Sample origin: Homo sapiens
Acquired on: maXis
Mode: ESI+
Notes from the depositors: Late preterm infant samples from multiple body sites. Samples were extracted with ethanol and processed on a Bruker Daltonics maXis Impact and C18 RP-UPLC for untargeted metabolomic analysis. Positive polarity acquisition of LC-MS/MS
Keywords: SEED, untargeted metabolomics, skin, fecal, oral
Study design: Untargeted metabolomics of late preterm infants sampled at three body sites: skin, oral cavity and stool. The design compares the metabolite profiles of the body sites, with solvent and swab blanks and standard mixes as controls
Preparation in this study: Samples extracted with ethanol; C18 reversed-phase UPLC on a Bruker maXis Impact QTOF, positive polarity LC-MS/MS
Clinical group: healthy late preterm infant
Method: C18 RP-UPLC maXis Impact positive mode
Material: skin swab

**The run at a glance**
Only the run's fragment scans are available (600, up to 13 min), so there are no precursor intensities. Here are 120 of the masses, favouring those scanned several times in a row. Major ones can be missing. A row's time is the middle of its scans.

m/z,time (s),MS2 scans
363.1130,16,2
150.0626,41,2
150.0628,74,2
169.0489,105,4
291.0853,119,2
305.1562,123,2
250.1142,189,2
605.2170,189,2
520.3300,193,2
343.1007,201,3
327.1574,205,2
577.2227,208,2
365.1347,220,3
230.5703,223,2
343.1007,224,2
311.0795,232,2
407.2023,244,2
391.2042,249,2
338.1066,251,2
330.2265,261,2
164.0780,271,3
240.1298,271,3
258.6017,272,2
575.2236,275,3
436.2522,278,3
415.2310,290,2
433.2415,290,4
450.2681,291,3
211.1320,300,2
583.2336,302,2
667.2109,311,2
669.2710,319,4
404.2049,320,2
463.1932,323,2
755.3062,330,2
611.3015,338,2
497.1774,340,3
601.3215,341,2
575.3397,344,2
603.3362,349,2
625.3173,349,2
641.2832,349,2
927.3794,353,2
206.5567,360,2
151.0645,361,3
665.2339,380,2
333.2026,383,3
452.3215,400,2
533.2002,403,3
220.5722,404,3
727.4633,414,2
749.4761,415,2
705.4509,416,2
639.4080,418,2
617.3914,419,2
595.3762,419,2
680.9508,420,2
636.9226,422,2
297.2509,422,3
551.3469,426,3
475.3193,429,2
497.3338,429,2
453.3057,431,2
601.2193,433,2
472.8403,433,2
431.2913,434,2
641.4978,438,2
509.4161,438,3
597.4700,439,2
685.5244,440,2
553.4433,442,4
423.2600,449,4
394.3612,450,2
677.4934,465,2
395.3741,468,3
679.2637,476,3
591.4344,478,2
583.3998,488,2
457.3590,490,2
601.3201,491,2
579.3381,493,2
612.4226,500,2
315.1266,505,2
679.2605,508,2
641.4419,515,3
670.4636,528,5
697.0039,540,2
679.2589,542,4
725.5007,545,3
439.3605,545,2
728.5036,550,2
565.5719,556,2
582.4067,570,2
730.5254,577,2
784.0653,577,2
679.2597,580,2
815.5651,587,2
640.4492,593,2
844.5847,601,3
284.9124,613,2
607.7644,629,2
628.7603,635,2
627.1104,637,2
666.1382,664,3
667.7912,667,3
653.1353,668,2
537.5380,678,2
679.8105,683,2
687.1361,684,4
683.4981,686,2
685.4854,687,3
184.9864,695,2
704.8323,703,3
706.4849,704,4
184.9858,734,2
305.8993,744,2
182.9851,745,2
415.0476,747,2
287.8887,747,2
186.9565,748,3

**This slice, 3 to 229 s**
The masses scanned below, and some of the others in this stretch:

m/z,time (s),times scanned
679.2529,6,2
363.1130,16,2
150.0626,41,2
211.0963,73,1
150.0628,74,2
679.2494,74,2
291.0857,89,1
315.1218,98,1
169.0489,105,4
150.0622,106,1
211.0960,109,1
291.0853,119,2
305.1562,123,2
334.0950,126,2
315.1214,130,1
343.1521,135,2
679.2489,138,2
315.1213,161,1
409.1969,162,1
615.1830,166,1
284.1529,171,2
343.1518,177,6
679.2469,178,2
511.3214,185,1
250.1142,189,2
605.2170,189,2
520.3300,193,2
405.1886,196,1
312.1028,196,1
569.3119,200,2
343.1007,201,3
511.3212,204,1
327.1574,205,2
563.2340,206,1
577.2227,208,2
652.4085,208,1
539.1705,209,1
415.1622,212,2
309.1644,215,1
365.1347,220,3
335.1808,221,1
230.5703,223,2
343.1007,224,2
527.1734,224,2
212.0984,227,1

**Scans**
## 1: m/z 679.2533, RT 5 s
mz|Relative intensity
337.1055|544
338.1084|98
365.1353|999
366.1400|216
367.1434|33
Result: Ranked ion formulas (unconfirmed): C40H39O10+, score 0.12.

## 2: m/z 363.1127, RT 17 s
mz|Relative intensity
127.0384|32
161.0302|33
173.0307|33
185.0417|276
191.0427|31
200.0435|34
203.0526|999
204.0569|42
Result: Ranked ion formulas (unconfirmed): C16H19N4O4S+, score 0.33.

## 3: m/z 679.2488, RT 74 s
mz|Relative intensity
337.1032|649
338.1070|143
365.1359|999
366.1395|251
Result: Ranked ion formulas (unconfirmed): C29H43O18+, score 0.16.

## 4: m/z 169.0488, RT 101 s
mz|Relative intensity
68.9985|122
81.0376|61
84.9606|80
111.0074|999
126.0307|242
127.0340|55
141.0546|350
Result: [M+H]+ of C8H8O4; best candidate, uncertain: 2,6-Dimethoxyquinone, COC1=CC(=O)C=C(OC)C1=O. Likely class: Organooxygen compounds.
Fragment ions:
- m/z 68.9985 C3HO2+
- m/z 111.0074 C5H3O3+ (C3H6O lost)
- m/z 141.0546 C7H9O3+ (CO lost)
Ranked candidates for C8H8O4 [M+H]+:
- 2,6-Dimethoxyquinone, COC1=CC(=O)C=C(OC)C1=O, p=60%
- 2,5-Dimethoxy-1,4-benzoquinone, COC1=CC(=O)C(OC)=CC1=O, p=14%
- 4,5-dimethoxycyclohexa-3,5-diene-1,2-dione, COC1=CC(=O)C(=O)C=C1OC, p=5%
- 3,5-dimethoxycyclohexa-3,5-diene-1,2-dione, COC1=CC(=O)C(=O)C(OC)=C1, p=4%
- other, p=17%

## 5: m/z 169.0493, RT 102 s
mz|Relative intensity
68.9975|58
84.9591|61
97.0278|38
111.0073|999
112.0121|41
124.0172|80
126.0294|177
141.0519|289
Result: [M+H]+ of C8H8O4; best candidate, uncertain: 2,6-Dimethoxyquinone, COC1=CC(=O)C=C(OC)C1=O.
Fragment ions:
- m/z 68.9975 C3HO2+
- m/z 111.0073 C5H3O3+ (C3H6O lost)
Ranked candidates for C8H8O4 [M+H]+:
- 2,6-Dimethoxyquinone, COC1=CC(=O)C=C(OC)C1=O, p=60%
- 2,5-Dimethoxy-1,4-benzoquinone, COC1=CC(=O)C(OC)=CC1=O, p=14%
- 4,5-dimethoxycyclohexa-3,5-diene-1,2-dione, COC1=CC(=O)C(=O)C=C1OC, p=5%
- 3,5-dimethoxycyclohexa-3,5-diene-1,2-dione, COC1=CC(=O)C(=O)C(OC)=C1, p=4%
- other, p=17%

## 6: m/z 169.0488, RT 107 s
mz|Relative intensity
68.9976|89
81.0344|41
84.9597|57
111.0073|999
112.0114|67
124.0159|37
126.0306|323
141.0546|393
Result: [M+H]+ of C8H8O4; best candidate, uncertain: 2,6-Dimethoxyquinone, COC1=CC(=O)C=C(OC)C1=O. Likely class: Organooxygen compounds.
Fragment ions:
- m/z 68.9976 C3HO2+
- m/z 81.0344 C5H5O+ (C3H4O3 lost)
- m/z 111.0073 C5H3O3+ (C3H6O lost)
- m/z 141.0546 C7H9O3+ (CO lost)
Ranked candidates for C8H8O4 [M+H]+:
- 2,6-Dimethoxyquinone, COC1=CC(=O)C=C(OC)C1=O, p=60%
- 2,5-Dimethoxy-1,4-benzoquinone, COC1=CC(=O)C(OC)=CC1=O, p=14%
- 4,5-dimethoxycyclohexa-3,5-diene-1,2-dione, COC1=CC(=O)C(=O)C=C1OC, p=5%
- 3,5-dimethoxycyclohexa-3,5-diene-1,2-dione, COC1=CC(=O)C(=O)C(OC)=C1, p=4%
- other, p=17%

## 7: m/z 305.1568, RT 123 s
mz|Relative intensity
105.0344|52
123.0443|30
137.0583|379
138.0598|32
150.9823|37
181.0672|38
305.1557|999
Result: [M+Na]+ of C12H26O7, probably Hexaethylene glycol, OCCOCCOCCOCCOCCOCCO. Another ion of the same compound would help confirm this.
Fragment ions:
- m/z 105.0344 C7H5O+
- m/z 123.0443 C7H7O2+
- m/z 305.1557 C12H26NaO7+ (precursor)

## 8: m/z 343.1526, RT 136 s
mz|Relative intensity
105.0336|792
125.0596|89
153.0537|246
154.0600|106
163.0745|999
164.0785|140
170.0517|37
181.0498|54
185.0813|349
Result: Ion C20H23O5+, likely [M+H]+ of C20H22O5; structure open.
Fragment ions:
- m/z 105.0336 C7H5O+
- m/z 125.0596 C7H9O2+
- m/z 153.0537 C8H9O3+
- m/z 163.0745 C10H11O2+
- m/z 181.0498 C9H9O4+
- m/z 185.0813 C9H13O4+

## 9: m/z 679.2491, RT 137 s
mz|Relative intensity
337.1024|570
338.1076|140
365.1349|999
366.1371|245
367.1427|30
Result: Ranked ion formulas (unconfirmed): C29H43O18+, score 0.15.

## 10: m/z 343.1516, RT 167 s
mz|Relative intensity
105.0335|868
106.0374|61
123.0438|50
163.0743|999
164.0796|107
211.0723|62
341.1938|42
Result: [M+H]+ of C20H22O5; best candidate, uncertain: Di(propylene glycol) dibenzoate, CC(COCC(C)OC(=O)c1ccccc1)OC(=O)c1ccccc1.
Fragment ions:
- m/z 105.0335 C7H5O+
- m/z 123.0438 C7H7O2+
- m/z 163.0743 C10H11O2+
Ranked candidates for C20H22O5 [M+H]+:
- Di(propylene glycol) dibenzoate, CC(COCC(C)OC(=O)c1ccccc1)OC(=O)c1ccccc1, p=61%
- 2-(2-benzoyloxypropoxy)propyl benzoate, CC(COC(=O)c1ccccc1)OCC(C)OC(=O)c1ccccc1, p=11%
- 3-(3-benzoyloxypropoxy)propyl benzoate, O=C(OCCCOCCCOC(=O)c1ccccc1)c1ccccc1, p=10%
- 2-(1-benzoyloxypropan-2-yloxy)propyl benzoate, CC(COC(=O)c1ccccc1)OC(C)COC(=O)c1ccccc1, p=9%
- other, p=9%

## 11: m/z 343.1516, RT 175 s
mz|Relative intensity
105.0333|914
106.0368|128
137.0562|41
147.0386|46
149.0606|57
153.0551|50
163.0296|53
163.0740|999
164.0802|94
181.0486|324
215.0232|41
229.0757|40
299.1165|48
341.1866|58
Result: [M+H]+ of C20H22O5; best candidate, uncertain: Di(propylene glycol) dibenzoate, CC(COCC(C)OC(=O)c1ccccc1)OC(=O)c1ccccc1. Likely class: Benzene and substituted derivatives.
Fragment ions:
- m/z 105.0333 C7H5O+
- m/z 149.0606 C9H9O2+
- m/z 153.0551 C8H9O3+
- m/z 163.0740 C10H11O2+
- m/z 181.0486 C9H9O4+
Ranked candidates for C20H22O5 [M+H]+:
- Di(propylene glycol) dibenzoate, CC(COCC(C)OC(=O)c1ccccc1)OC(=O)c1ccccc1, p=59%
- 2-(2-benzoyloxypropoxy)propyl benzoate, CC(COC(=O)c1ccccc1)OCC(C)OC(=O)c1ccccc1, p=11%
- 3-(3-benzoyloxypropoxy)propyl benzoate, O=C(OCCCOCCCOC(=O)c1ccccc1)c1ccccc1, p=10%
- 2-(1-benzoyloxypropan-2-yloxy)propyl benzoate, CC(COC(=O)c1ccccc1)OC(C)COC(=O)c1ccccc1, p=9%
- other, p=11%

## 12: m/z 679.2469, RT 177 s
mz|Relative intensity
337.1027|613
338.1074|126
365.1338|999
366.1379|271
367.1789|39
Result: Ranked ion formulas (unconfirmed): C29H43O18+, score 0.41.

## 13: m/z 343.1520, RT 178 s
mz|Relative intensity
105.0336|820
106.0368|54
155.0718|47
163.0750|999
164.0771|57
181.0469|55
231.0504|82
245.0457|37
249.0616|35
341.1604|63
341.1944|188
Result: [M+H]+ of C20H22O5; best candidate, uncertain: Di(propylene glycol) dibenzoate, CC(COCC(C)OC(=O)c1ccccc1)OC(=O)c1ccccc1. Likely class: Benzene and substituted derivatives.
Fragment ions:
- m/z 105.0336 C7H5O+
- m/z 155.0718 C8H11O3+
- m/z 163.0750 C10H11O2+
Ranked candidates for C20H22O5 [M+H]+:
- Di(propylene glycol) dibenzoate, CC(COCC(C)OC(=O)c1ccccc1)OC(=O)c1ccccc1, p=59%
- 2-(2-benzoyloxypropoxy)propyl benzoate, CC(COC(=O)c1ccccc1)OCC(C)OC(=O)c1ccccc1, p=11%
- 3-(3-benzoyloxypropoxy)propyl benzoate, O=C(OCCCOCCCOC(=O)c1ccccc1)c1ccccc1, p=10%
- 2-(1-benzoyloxypropan-2-yloxy)propyl benzoate, CC(COC(=O)c1ccccc1)OC(C)COC(=O)c1ccccc1, p=9%
- other, p=11%

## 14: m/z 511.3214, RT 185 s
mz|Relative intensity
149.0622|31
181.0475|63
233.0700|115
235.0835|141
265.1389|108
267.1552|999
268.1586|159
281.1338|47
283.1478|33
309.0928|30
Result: Composition C26H48NaO8+; not identified further. A better scan would help confirm this.
Fragment ions:
- m/z 181.0475 C7H10NaO4+
- m/z 235.0835 C9H15O7+
- m/z 265.1389 C13H22NaO4+
- m/z 267.1552 C13H24NaO4+

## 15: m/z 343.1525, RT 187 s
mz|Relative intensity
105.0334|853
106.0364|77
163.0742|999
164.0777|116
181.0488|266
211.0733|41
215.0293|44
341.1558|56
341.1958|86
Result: [M+H]+ of C20H22O5; best candidate, uncertain: Di(propylene glycol) dibenzoate, CC(COCC(C)OC(=O)c1ccccc1)OC(=O)c1ccccc1. Likely class: Benzene and substituted derivatives.
Fragment ions:
- m/z 105.0334 C7H5O+
- m/z 163.0742 C10H11O2+
- m/z 181.0488 C9H9O4+
- m/z 211.0733 C14H11O2+
Ranked candidates for C20H22O5 [M+H]+:
- Di(propylene glycol) dibenzoate, CC(COCC(C)OC(=O)c1ccccc1)OC(=O)c1ccccc1, p=60%
- 2-(2-benzoyloxypropoxy)propyl benzoate, CC(COC(=O)c1ccccc1)OCC(C)OC(=O)c1ccccc1, p=11%
- 3-(3-benzoyloxypropoxy)propyl benzoate, O=C(OCCCOCCCOC(=O)c1ccccc1)c1ccccc1, p=10%
- 2-(1-benzoyloxypropan-2-yloxy)propyl benzoate, CC(COC(=O)c1ccccc1)OC(C)COC(=O)c1ccccc1, p=9%
- other, p=10%

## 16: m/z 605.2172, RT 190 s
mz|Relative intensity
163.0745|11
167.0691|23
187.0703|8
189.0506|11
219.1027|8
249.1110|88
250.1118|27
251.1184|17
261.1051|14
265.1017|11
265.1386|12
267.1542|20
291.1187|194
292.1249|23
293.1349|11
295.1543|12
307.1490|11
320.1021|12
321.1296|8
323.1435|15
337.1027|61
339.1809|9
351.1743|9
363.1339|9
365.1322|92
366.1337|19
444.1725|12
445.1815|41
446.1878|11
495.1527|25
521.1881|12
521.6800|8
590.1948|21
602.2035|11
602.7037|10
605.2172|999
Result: Ion C28H38NaO13+, likely [M+Na]+ of C28H38O13; structure open. A better scan would help confirm this.
Fragment ions:
- m/z 189.0506 C9H10NaO3+
- m/z 219.1027 C13H15O3+
- m/z 265.1386 C13H22NaO4+
- m/z 267.1542 C13H24NaO4+
- m/z 337.1027 C18H18NaO5+
- m/z 365.1322 C11H25O13+
- m/z 605.2172 C28H38NaO13+ (precursor)

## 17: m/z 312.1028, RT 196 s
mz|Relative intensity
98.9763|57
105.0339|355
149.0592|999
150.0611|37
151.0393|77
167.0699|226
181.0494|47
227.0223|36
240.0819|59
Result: Ranked ion formulas (unconfirmed): C13H18N3O4S+, score 0.26.

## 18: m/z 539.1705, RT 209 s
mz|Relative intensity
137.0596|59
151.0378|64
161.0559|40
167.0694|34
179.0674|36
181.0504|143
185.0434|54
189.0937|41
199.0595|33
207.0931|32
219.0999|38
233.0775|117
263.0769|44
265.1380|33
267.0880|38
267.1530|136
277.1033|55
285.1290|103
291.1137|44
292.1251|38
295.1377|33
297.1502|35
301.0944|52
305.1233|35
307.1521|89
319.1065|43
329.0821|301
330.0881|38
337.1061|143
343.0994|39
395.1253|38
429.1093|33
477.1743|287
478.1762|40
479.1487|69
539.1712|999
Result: Losses from the precursor: C2H4O2 to 479.1487. Ranked ion formulas (unconfirmed): C18H32N2NaO15+, score 0.09.

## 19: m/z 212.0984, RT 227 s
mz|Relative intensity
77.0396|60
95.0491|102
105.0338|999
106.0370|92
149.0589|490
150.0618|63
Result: [M+H]+ of C11H14O4; best candidate, uncertain: 2-(2-Hydroxyethoxy)ethyl benzoate, O=C(OCCOCCO)c1ccccc1. The selected precursor is its M+1 isotope peak.

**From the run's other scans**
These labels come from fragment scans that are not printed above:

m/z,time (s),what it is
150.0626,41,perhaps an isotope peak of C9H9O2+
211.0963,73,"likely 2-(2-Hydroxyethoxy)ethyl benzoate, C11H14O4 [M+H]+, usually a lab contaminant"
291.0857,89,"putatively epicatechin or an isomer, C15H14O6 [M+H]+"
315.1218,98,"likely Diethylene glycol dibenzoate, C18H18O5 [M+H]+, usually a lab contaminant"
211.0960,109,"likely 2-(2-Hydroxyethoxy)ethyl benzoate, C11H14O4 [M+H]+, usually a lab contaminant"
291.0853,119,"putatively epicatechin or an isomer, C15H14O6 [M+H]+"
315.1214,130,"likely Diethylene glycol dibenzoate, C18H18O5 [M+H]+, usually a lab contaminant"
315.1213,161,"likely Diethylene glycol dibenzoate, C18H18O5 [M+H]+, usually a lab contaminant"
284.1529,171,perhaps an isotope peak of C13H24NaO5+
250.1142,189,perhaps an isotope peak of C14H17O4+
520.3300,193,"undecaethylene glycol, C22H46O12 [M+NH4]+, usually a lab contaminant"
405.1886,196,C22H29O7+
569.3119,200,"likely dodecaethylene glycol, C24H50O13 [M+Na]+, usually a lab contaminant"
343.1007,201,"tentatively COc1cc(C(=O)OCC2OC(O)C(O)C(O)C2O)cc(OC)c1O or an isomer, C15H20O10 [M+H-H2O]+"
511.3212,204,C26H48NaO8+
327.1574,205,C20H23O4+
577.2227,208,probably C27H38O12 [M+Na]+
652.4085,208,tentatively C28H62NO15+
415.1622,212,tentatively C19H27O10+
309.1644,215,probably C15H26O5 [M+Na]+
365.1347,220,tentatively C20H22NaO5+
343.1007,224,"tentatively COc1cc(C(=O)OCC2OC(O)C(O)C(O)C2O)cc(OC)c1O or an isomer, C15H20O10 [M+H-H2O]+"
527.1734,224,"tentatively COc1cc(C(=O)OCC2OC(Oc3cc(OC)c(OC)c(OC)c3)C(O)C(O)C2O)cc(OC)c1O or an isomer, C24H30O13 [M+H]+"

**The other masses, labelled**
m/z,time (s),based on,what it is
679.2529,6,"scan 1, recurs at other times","unassigned (perhaps background, or a peak's tail)"
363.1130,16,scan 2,unassigned
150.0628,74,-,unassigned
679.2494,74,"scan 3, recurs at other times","unassigned (perhaps background, or a peak's tail)"
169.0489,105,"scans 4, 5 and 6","tentatively 2,6-Dimethoxyquinone, C8H8O4 [M+H]+"
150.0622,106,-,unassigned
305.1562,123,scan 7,"likely Hexaethylene glycol, C12H26O7 [M+Na]+, usually a lab contaminant"
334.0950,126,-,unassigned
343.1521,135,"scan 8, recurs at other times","probably C20H22O5 [M+H]+ (perhaps background, or a peak's tail)"
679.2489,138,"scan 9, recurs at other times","unassigned (perhaps background, or a peak's tail)"
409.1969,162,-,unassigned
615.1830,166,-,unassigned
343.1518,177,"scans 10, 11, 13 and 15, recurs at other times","tentatively Di(propylene glycol) dibenzoate, C20H22O5 [M+H]+, usually a lab contaminant (perhaps background, or a peak's tail)"
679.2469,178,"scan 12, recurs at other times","unassigned (perhaps background, or a peak's tail)"
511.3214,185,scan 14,probably C26H48NaO8+
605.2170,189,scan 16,probably C28H38O13 [M+Na]+
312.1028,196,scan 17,unassigned
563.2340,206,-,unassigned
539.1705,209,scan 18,unassigned
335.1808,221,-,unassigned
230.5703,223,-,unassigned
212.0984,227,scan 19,perhaps an isotope peak of C11H15O4+